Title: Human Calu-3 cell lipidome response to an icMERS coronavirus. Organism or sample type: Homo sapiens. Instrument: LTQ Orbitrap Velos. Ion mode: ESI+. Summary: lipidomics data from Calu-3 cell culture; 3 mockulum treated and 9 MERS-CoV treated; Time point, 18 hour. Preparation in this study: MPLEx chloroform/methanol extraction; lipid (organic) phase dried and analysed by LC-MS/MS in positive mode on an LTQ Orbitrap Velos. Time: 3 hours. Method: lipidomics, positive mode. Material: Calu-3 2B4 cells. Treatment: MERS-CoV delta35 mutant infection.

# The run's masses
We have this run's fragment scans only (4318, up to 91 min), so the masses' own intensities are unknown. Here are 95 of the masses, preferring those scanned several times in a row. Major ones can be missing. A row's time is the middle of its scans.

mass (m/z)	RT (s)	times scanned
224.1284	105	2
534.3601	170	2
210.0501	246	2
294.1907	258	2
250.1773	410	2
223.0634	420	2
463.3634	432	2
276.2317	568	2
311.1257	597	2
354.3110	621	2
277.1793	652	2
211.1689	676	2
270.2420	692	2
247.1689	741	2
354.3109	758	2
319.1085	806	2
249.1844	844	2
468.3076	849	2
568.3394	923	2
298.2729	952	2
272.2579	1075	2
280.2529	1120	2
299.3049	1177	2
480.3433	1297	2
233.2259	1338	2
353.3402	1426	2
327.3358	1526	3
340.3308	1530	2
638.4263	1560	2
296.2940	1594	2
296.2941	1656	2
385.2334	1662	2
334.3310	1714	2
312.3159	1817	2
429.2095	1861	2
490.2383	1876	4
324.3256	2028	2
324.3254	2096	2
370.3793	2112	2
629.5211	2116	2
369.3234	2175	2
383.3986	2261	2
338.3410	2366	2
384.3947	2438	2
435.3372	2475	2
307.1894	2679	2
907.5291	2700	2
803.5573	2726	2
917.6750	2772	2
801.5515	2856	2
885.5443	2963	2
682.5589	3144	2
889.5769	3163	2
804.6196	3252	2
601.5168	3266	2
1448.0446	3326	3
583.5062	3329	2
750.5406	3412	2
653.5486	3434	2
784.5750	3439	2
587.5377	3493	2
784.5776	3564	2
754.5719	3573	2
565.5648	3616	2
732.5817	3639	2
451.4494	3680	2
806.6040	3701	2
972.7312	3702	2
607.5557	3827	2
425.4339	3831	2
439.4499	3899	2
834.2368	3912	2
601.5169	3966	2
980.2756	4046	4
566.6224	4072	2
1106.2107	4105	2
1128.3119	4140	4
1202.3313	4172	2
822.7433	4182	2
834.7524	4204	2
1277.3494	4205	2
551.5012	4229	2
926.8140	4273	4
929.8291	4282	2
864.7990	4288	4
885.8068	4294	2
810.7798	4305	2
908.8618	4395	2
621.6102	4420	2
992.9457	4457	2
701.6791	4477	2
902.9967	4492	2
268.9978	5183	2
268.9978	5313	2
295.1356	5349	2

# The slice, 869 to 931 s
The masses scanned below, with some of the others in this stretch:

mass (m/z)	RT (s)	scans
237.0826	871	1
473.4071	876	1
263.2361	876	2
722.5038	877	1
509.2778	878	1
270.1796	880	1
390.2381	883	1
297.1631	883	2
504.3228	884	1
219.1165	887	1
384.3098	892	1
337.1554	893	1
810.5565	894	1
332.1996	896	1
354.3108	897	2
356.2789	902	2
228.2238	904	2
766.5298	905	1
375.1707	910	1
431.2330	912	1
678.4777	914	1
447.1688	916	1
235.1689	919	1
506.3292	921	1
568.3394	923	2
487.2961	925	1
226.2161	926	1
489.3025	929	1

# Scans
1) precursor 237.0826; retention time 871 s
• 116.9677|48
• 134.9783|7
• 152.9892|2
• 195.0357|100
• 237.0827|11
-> Likely inorganic or metal-containing ion. Estimated probability 0.93.

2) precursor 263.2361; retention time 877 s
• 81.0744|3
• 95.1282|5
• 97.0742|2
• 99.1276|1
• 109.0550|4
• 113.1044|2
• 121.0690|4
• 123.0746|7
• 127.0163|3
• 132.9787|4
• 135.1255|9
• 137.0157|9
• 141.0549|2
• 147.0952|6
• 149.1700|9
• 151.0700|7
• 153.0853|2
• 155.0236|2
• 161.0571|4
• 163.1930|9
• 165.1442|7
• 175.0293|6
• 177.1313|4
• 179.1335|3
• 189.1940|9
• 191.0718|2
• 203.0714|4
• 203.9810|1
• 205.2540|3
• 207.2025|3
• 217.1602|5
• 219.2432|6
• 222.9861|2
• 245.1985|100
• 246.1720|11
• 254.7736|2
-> Composition C18H31O+; not identified further. A better scan would help confirm this. Much of the strong signal is not assigned to this ion.

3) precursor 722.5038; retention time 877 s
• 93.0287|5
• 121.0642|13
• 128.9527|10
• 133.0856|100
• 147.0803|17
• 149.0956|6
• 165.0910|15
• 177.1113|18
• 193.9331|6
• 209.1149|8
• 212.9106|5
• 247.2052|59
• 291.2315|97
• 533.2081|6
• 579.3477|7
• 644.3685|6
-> [M+NH4]+ of C37H68O12; a weak lead is CCCCCCCCCc1ccc(OCCOCCOCCOCCOCCOCCOCCOCCOCCOCCOCCO)cc1 or something close to it. Estimated probability 0.52.
Peaks: m/z 291.2315 C19H31O2+; m/z 247.2052 C17H27O+; m/z 177.1113 C8H17O4+; m/z 165.0910 C10H13O2+; m/z 149.0956 C10H13O+; m/z 147.0803 C10H11O+; m/z 133.0856 C6H13O3+; m/z 121.0642 C8H9O+
Ranked candidates for C37H68O12 [M+NH4]+: 39% CCCCCCCCCc1ccc(OCCOCCOCCOCCOCCOCCOCCOCCOCCOCCOCCO)cc1; 5% CCCCCCC(C)(C)c1ccc(OCCOCCOCCOCCOCCOCCOCCOCCOCCOCCOCCO)cc1; 5% CCC(C)CCC(CC)c1ccc(OCCOCCOCCOCCOCCOCCOCCOCCOCCOCCOCCO)cc1; 4% CCCCCC(C)(CC)c1ccc(OCCOCCOCCOCCOCCOCCOCCOCCOCCOCCOCCO)cc1; 47% not listed

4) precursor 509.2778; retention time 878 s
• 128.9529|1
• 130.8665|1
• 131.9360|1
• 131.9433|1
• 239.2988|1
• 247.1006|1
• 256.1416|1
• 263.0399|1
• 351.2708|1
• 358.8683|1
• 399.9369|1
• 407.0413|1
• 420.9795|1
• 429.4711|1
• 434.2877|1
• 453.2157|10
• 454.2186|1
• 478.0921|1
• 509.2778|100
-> [M+Na]+ of C29H43O4P; best candidate, uncertain: CC(C)(C)c1cc2c(c(C(C)(C)C)c1)OP(=O)(O)Oc1c(cc(C(C)(C)C)cc1C(C)(C)C)C2. Another ion of the same compound would help confirm this. Estimated probability 0.56.
Peaks: m/z 509.2778 C29H43NaO4P+ precursor; m/z 453.2157 C25H35NaO4P+ (C4H8 lost)

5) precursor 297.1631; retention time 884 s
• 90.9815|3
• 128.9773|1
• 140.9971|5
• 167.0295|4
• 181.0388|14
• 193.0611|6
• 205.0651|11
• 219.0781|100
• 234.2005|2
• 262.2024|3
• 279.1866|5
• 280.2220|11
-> Composition C23H21+; not identified further. A better scan would help confirm this. Much of the strong signal is not assigned to this ion.

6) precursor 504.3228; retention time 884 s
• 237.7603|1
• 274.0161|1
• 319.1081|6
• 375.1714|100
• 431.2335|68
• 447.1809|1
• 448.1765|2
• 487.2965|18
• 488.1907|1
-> Best ion formula, uncertain: C29H47NO4P+. Estimated probability 0.59.
Peaks: m/z 487.2965 C29H44O4P+ (NH3 lost); m/z 431.2335 C25H36O4P+ (C4H11N lost); m/z 375.1714 C21H28O4P+ (C8H19N lost); m/z 319.1081 C17H20O4P+ (C12H27N lost)
Ranked candidates for C29H43O4P [M+NH4]+: 47% CC(C)(C)c1cc2c(c(C(C)(C)C)c1)OP(=O)(O)Oc1c(cc(C(C)(C)C)cc1C(C)(C)C)C2; 53% not listed

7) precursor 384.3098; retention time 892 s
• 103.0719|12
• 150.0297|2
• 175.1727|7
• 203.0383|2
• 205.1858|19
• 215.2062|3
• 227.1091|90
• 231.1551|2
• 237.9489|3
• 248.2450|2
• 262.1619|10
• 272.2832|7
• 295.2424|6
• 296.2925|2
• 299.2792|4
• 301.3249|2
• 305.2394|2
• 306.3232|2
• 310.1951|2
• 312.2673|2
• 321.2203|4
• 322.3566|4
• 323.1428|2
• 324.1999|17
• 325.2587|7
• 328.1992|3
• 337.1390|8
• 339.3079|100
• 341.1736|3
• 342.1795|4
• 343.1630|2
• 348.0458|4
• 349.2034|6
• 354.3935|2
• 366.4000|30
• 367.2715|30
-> Best ion formula, uncertain: C22H42NO4+. Much of the strong signal is not assigned to this ion.

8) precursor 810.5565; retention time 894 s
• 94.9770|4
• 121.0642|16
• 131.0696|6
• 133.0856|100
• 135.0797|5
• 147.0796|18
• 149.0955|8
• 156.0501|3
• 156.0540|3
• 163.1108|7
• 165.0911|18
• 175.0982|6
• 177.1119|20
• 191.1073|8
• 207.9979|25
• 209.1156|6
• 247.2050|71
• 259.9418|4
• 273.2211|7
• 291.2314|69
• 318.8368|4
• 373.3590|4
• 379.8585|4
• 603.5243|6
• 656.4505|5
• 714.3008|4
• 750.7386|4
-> [M+NH4]+ of C41H76O14; a weak lead is CCCCCCCCCc1ccc(OCCOCCOCCOCCOCCOCCOCCOCCOCCOCCOCCOCCOCCO)cc1 or something close to it. Estimated probability 0.52.
Peaks: m/z 291.2314 C19H31O2+; m/z 273.2211 C19H29O+; m/z 247.2050 C17H27O+; m/z 191.1073 C12H15O2+; m/z 177.1119 C8H17O4+; m/z 165.0911 C10H13O2+; m/z 163.1108 C11H15O+; m/z 149.0955 C10H13O+; m/z 147.0796 C10H11O+; m/z 135.0797 C9H11O+; m/z 133.0856 C6H13O3+; m/z 131.0696 C6H11O3+; m/z 121.0642 C8H9O+
Ranked candidates for C41H76O14 [M+NH4]+: 38% CCCCCCCCCc1ccc(OCCOCCOCCOCCOCCOCCOCCOCCOCCOCCOCCOCCOCCO)cc1; 6% CCC(C)CCC(CC)c1ccc(OCCOCCOCCOCCOCCOCCOCCOCCOCCOCCOCCOCCOCCO)cc1; 5% CCCCCCC(C)(C)c1ccc(OCCOCCOCCOCCOCCOCCOCCOCCOCCOCCOCCOCCOCCO)cc1; 4% CCCCCC(C)(CC)c1ccc(OCCOCCOCCOCCOCCOCCOCCOCCOCCOCCOCCOCCOCCO)cc1; 47% not listed

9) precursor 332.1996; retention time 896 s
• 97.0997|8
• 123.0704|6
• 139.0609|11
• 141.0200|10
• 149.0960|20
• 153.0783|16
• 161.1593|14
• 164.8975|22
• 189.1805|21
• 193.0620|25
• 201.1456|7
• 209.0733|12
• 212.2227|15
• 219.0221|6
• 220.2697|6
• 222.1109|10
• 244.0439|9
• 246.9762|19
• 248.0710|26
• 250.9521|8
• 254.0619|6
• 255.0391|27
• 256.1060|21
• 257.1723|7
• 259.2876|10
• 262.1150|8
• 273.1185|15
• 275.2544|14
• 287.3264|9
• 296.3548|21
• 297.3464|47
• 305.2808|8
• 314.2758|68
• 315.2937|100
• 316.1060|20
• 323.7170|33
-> Low-mass fragments fit 149.0960 C10H13O+. No confident formula. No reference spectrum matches.

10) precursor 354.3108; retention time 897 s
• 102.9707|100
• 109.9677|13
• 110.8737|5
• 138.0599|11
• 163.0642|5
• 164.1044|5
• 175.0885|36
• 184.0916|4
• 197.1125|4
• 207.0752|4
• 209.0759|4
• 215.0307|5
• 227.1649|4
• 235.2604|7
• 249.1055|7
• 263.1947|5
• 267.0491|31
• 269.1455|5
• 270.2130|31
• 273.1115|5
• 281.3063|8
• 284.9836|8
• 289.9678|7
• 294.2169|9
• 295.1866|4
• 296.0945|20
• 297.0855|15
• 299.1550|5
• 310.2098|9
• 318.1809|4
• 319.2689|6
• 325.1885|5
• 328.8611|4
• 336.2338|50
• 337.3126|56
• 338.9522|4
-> Likely siloxane background ion. A better scan would help confirm this. Estimated probability 0.93.

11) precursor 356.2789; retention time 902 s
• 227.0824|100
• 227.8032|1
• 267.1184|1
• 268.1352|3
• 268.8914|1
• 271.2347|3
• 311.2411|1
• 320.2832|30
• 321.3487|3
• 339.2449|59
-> Composition C20H38NO4+; not identified further. A better scan would help confirm this. Much of the strong signal is not assigned to this ion.

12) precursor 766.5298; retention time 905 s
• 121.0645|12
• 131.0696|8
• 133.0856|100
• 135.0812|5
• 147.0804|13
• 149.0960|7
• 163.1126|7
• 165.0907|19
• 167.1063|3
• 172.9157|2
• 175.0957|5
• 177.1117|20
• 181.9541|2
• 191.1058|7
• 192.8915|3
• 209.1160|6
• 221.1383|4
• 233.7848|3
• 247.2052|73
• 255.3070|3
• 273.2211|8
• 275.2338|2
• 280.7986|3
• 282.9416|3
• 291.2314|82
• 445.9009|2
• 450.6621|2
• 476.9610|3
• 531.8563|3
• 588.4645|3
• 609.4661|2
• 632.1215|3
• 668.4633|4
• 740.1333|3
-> [M+NH4]+ of C39H72O13; a weak lead is CCCCCCCCCc1ccc(OCCOCCOCCOCCOCCOCCOCCOCCOCCOCCOCCOCCO)cc1 or something close to it. Estimated probability 0.52. Likely class: Phenol ethers.
Peaks: m/z 291.2314 C19H31O2+; m/z 273.2211 C19H29O+; m/z 247.2052 C17H27O+; m/z 221.1383 C10H21O5+; m/z 209.1160 C12H17O3+; m/z 191.1058 C12H15O2+; m/z 177.1117 C8H17O4+; m/z 175.0957 C8H15O4+; m/z 165.0907 C10H13O2+; m/z 149.0960 C10H13O+; m/z 147.0804 C10H11O+; m/z 133.0856 C6H13O3+; m/z 131.0696 C6H11O3+; m/z 121.0645 C8H9O+
Ranked candidates for C39H72O13 [M+NH4]+: 36% CCCCCCCCCc1ccc(OCCOCCOCCOCCOCCOCCOCCOCCOCCOCCOCCOCCO)cc1; 4% CCC(C)CCC(CC)c1ccc(OCCOCCOCCOCCOCCOCCOCCOCCOCCOCCOCCOCCO)cc1; 3% CCCCCCC(C)(C)c1ccc(OCCOCCOCCOCCOCCOCCOCCOCCOCCOCCOCCOCCO)cc1; 57% not listed

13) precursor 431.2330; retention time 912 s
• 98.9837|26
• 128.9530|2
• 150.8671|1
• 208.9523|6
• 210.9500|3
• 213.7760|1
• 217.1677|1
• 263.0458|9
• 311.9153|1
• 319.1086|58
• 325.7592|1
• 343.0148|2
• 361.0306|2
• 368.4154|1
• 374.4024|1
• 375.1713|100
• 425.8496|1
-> Mass differences fit C4H8 to 375.1713. Formula candidates: C25H36O4P+ 0.28. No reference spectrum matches.

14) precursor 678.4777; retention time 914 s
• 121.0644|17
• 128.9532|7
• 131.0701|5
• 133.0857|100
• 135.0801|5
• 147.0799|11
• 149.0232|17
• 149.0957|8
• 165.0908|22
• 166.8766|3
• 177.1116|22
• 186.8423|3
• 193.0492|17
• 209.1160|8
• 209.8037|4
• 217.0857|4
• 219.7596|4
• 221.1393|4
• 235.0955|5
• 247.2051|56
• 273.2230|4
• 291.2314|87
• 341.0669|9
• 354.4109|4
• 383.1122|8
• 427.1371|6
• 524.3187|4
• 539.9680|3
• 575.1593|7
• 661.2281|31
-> [M+NH4]+ of C35H64O11; a weak lead is CCCCCCCCCc1ccc(OCCOCCOCCOCCOCCOCCOCCOCCOCCOCCO)cc1 or something close to it. Estimated probability 0.52. Likely class: Phenol ethers.
Peaks: m/z 291.2314 C19H31O2+; m/z 247.2051 C17H27O+; m/z 235.0955 C13H15O4+; m/z 217.0857 C13H13O3+; m/z 209.1160 C12H17O3+; m/z 193.0492 C10H9O4+; m/z 177.1116 C8H17O4+; m/z 165.0908 C10H13O2+; m/z 149.0957 C10H13O+; m/z 149.0232 C8H5O3+; m/z 147.0799 C10H11O+; m/z 135.0801 C9H11O+; m/z 133.0857 C6H13O3+; m/z 131.0701 C6H11O3+; m/z 121.0644 C8H9O+
Ranked candidates for C35H64O11 [M+NH4]+: 34% CCCCCCCCCc1ccc(OCCOCCOCCOCCOCCOCCOCCOCCOCCOCCO)cc1; 6% CC(C)CC(C)CC(C)c1ccc(OCCOCCOCCOCCOCCOCCOCCOCCOCCOCCO)cc1; 6% CCC(C)CCC(CC)c1ccc(OCCOCCOCCOCCOCCOCCOCCOCCOCCOCCO)cc1; 4% CCCCCCC(C)(C)c1ccc(OCCOCCOCCOCCOCCOCCOCCOCCOCCOCCO)cc1; 3% CC(C)CCCCCCc1ccc(OCCOCCOCCOCCOCCOCCOCCOCCOCCOCCO)cc1; 47% not listed

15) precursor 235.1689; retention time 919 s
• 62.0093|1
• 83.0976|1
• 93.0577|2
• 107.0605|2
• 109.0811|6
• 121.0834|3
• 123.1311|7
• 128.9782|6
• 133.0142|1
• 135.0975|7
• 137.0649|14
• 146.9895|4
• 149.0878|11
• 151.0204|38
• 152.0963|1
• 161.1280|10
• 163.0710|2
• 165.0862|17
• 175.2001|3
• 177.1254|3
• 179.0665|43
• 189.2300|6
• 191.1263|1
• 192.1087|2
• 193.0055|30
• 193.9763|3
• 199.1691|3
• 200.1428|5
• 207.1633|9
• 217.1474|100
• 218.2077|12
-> Best ion formula, uncertain: C15H23O2+. A better scan would help confirm this. Much of the strong signal is not assigned to this ion.

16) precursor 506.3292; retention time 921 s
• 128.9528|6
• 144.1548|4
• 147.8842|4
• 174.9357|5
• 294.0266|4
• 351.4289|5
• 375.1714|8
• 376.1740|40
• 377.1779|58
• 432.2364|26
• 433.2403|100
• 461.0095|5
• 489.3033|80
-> Mass differences fit NH3 to 489.3033. Formula candidates: C29H48NO4S+ 0.52; C23H49NNaO9+ 0.09. If C29H48NO4S+: fragments: 489.3033 C29H45O4S+, 433.2403 C25H37O4S+, 377.1779 C21H29O4S+. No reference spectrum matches.

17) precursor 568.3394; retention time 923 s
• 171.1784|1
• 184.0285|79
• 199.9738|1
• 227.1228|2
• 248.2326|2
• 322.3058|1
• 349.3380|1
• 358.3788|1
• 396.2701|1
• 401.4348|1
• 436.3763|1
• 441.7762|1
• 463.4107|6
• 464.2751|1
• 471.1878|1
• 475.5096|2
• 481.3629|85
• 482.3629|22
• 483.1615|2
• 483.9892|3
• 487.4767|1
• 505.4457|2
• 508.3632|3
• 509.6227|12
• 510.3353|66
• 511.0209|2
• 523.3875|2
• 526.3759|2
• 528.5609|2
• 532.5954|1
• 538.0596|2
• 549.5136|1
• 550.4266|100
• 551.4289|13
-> Best ion formula, uncertain: C30H51NO7P+. A better scan would help confirm this. Much of the strong signal is not assigned to this ion.

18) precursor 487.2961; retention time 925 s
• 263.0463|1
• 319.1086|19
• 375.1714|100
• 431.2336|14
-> [M+H]+ of C29H43O4P; best candidate, uncertain: CC(C)(C)c1cc2c(c(C(C)(C)C)c1)OP(=O)(O)Oc1c(cc(C(C)(C)C)cc1C(C)(C)C)C2. Estimated probability 0.54.
Peaks: m/z 431.2336 C25H36O4P+ (C4H8 lost); m/z 375.1714 C21H28O4P+ (C8H16 lost); m/z 319.1086 C17H20O4P+ (C12H24 lost)
Ranked candidates for C29H43O4P [M+H]+: 54% CC(C)(C)c1cc2c(c(C(C)(C)C)c1)OP(=O)(O)Oc1c(cc(C(C)(C)C)cc1C(C)(C)C)C2; 4% CC(C)(C)c1ccc2c(C(C)(C)C)c1Cc1c(C(C)(C)C)ccc(c1C(C)(C)C)OP(=O)(O)O2; 4% COP1(=O)Oc2c(cc(C(C)(C)C)cc2C(C)(C)C)-c2cc(C(C)(C)C)cc(C(C)(C)C)c2O1; 4% CC(C)(C)c1cc2c(c(C(C)(C)C)c1)Cc1c(cc(C(C)(C)C)cc1C(C)(C)C)OP(=O)(O)O2; 34% not listed

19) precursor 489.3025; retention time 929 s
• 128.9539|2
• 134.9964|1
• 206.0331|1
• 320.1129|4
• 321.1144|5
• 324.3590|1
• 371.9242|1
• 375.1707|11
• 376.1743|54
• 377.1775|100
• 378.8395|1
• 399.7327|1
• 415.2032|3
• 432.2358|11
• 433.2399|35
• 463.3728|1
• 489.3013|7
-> Best ion formula, uncertain: C29H44O4P+. What was isolated is the M+2 isotope of that ion.

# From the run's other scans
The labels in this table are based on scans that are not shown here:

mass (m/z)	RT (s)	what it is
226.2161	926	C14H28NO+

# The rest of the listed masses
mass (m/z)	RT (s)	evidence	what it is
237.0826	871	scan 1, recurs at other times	probably an inorganic or metal-containing ion (perhaps background, or a peak's tail)
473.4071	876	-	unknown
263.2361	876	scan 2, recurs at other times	probably C18H31O+ (the spectrum may be mixed) (perhaps background, or a peak's tail)
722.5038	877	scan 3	tentatively CCCCCCCCCc1ccc(OCCOCCOCCOCCOCCOCCOCCOCCOCCOCCOCCO)cc1 or an isomer, C37H68O12 [M+NH4]+, usually a lab contaminant
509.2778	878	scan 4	tentatively CC(C)(C)c1cc2c(c(C(C)(C)C)c1)OP(=O)(O)Oc1c(cc(C(C)(C)C)cc1C(C)(C)C)C2, C29H43O4P [M+Na]+, usually a lab contaminant
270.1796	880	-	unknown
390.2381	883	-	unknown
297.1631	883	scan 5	probably C23H21+ (the spectrum may be mixed)
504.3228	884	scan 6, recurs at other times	tentatively C29H47NO4P+ (perhaps background, or a peak's tail)
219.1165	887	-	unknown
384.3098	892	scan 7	tentatively C22H42NO4+ (the spectrum may be mixed)
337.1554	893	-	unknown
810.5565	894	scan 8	tentatively CCCCCCCCCc1ccc(OCCOCCOCCOCCOCCOCCOCCOCCOCCOCCOCCOCCOCCO)cc1 or an isomer, C41H76O14 [M+NH4]+, usually a lab contaminant
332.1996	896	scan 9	unknown
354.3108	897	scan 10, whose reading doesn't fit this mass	unknown
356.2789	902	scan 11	probably C20H38NO4+ (the spectrum may be mixed)
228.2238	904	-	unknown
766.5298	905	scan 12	tentatively CCCCCCCCCc1ccc(OCCOCCOCCOCCOCCOCCOCCOCCOCCOCCOCCOCCO)cc1 or an isomer, C39H72O13 [M+NH4]+, usually a lab contaminant
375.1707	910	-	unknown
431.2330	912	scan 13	unknown
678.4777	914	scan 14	tentatively CCCCCCCCCc1ccc(OCCOCCOCCOCCOCCOCCOCCOCCOCCOCCO)cc1 or an isomer, C35H64O11 [M+NH4]+, usually a lab contaminant
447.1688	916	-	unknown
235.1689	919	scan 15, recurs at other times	tentatively C15H23O2+ (the spectrum may be mixed) (perhaps background, or a peak's tail)
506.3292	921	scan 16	unknown
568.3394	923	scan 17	tentatively C30H51NO7P+ (the spectrum may be mixed)
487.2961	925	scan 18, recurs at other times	tentatively CC(C)(C)c1cc2c(c(C(C)(C)C)c1)OP(=O)(O)Oc1c(cc(C(C)(C)C)cc1C(C)(C)C)C2, C29H43O4P [M+H]+, usually a lab contaminant (perhaps background, or a peak's tail)
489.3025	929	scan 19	perhaps an isotope peak of C29H44O4P+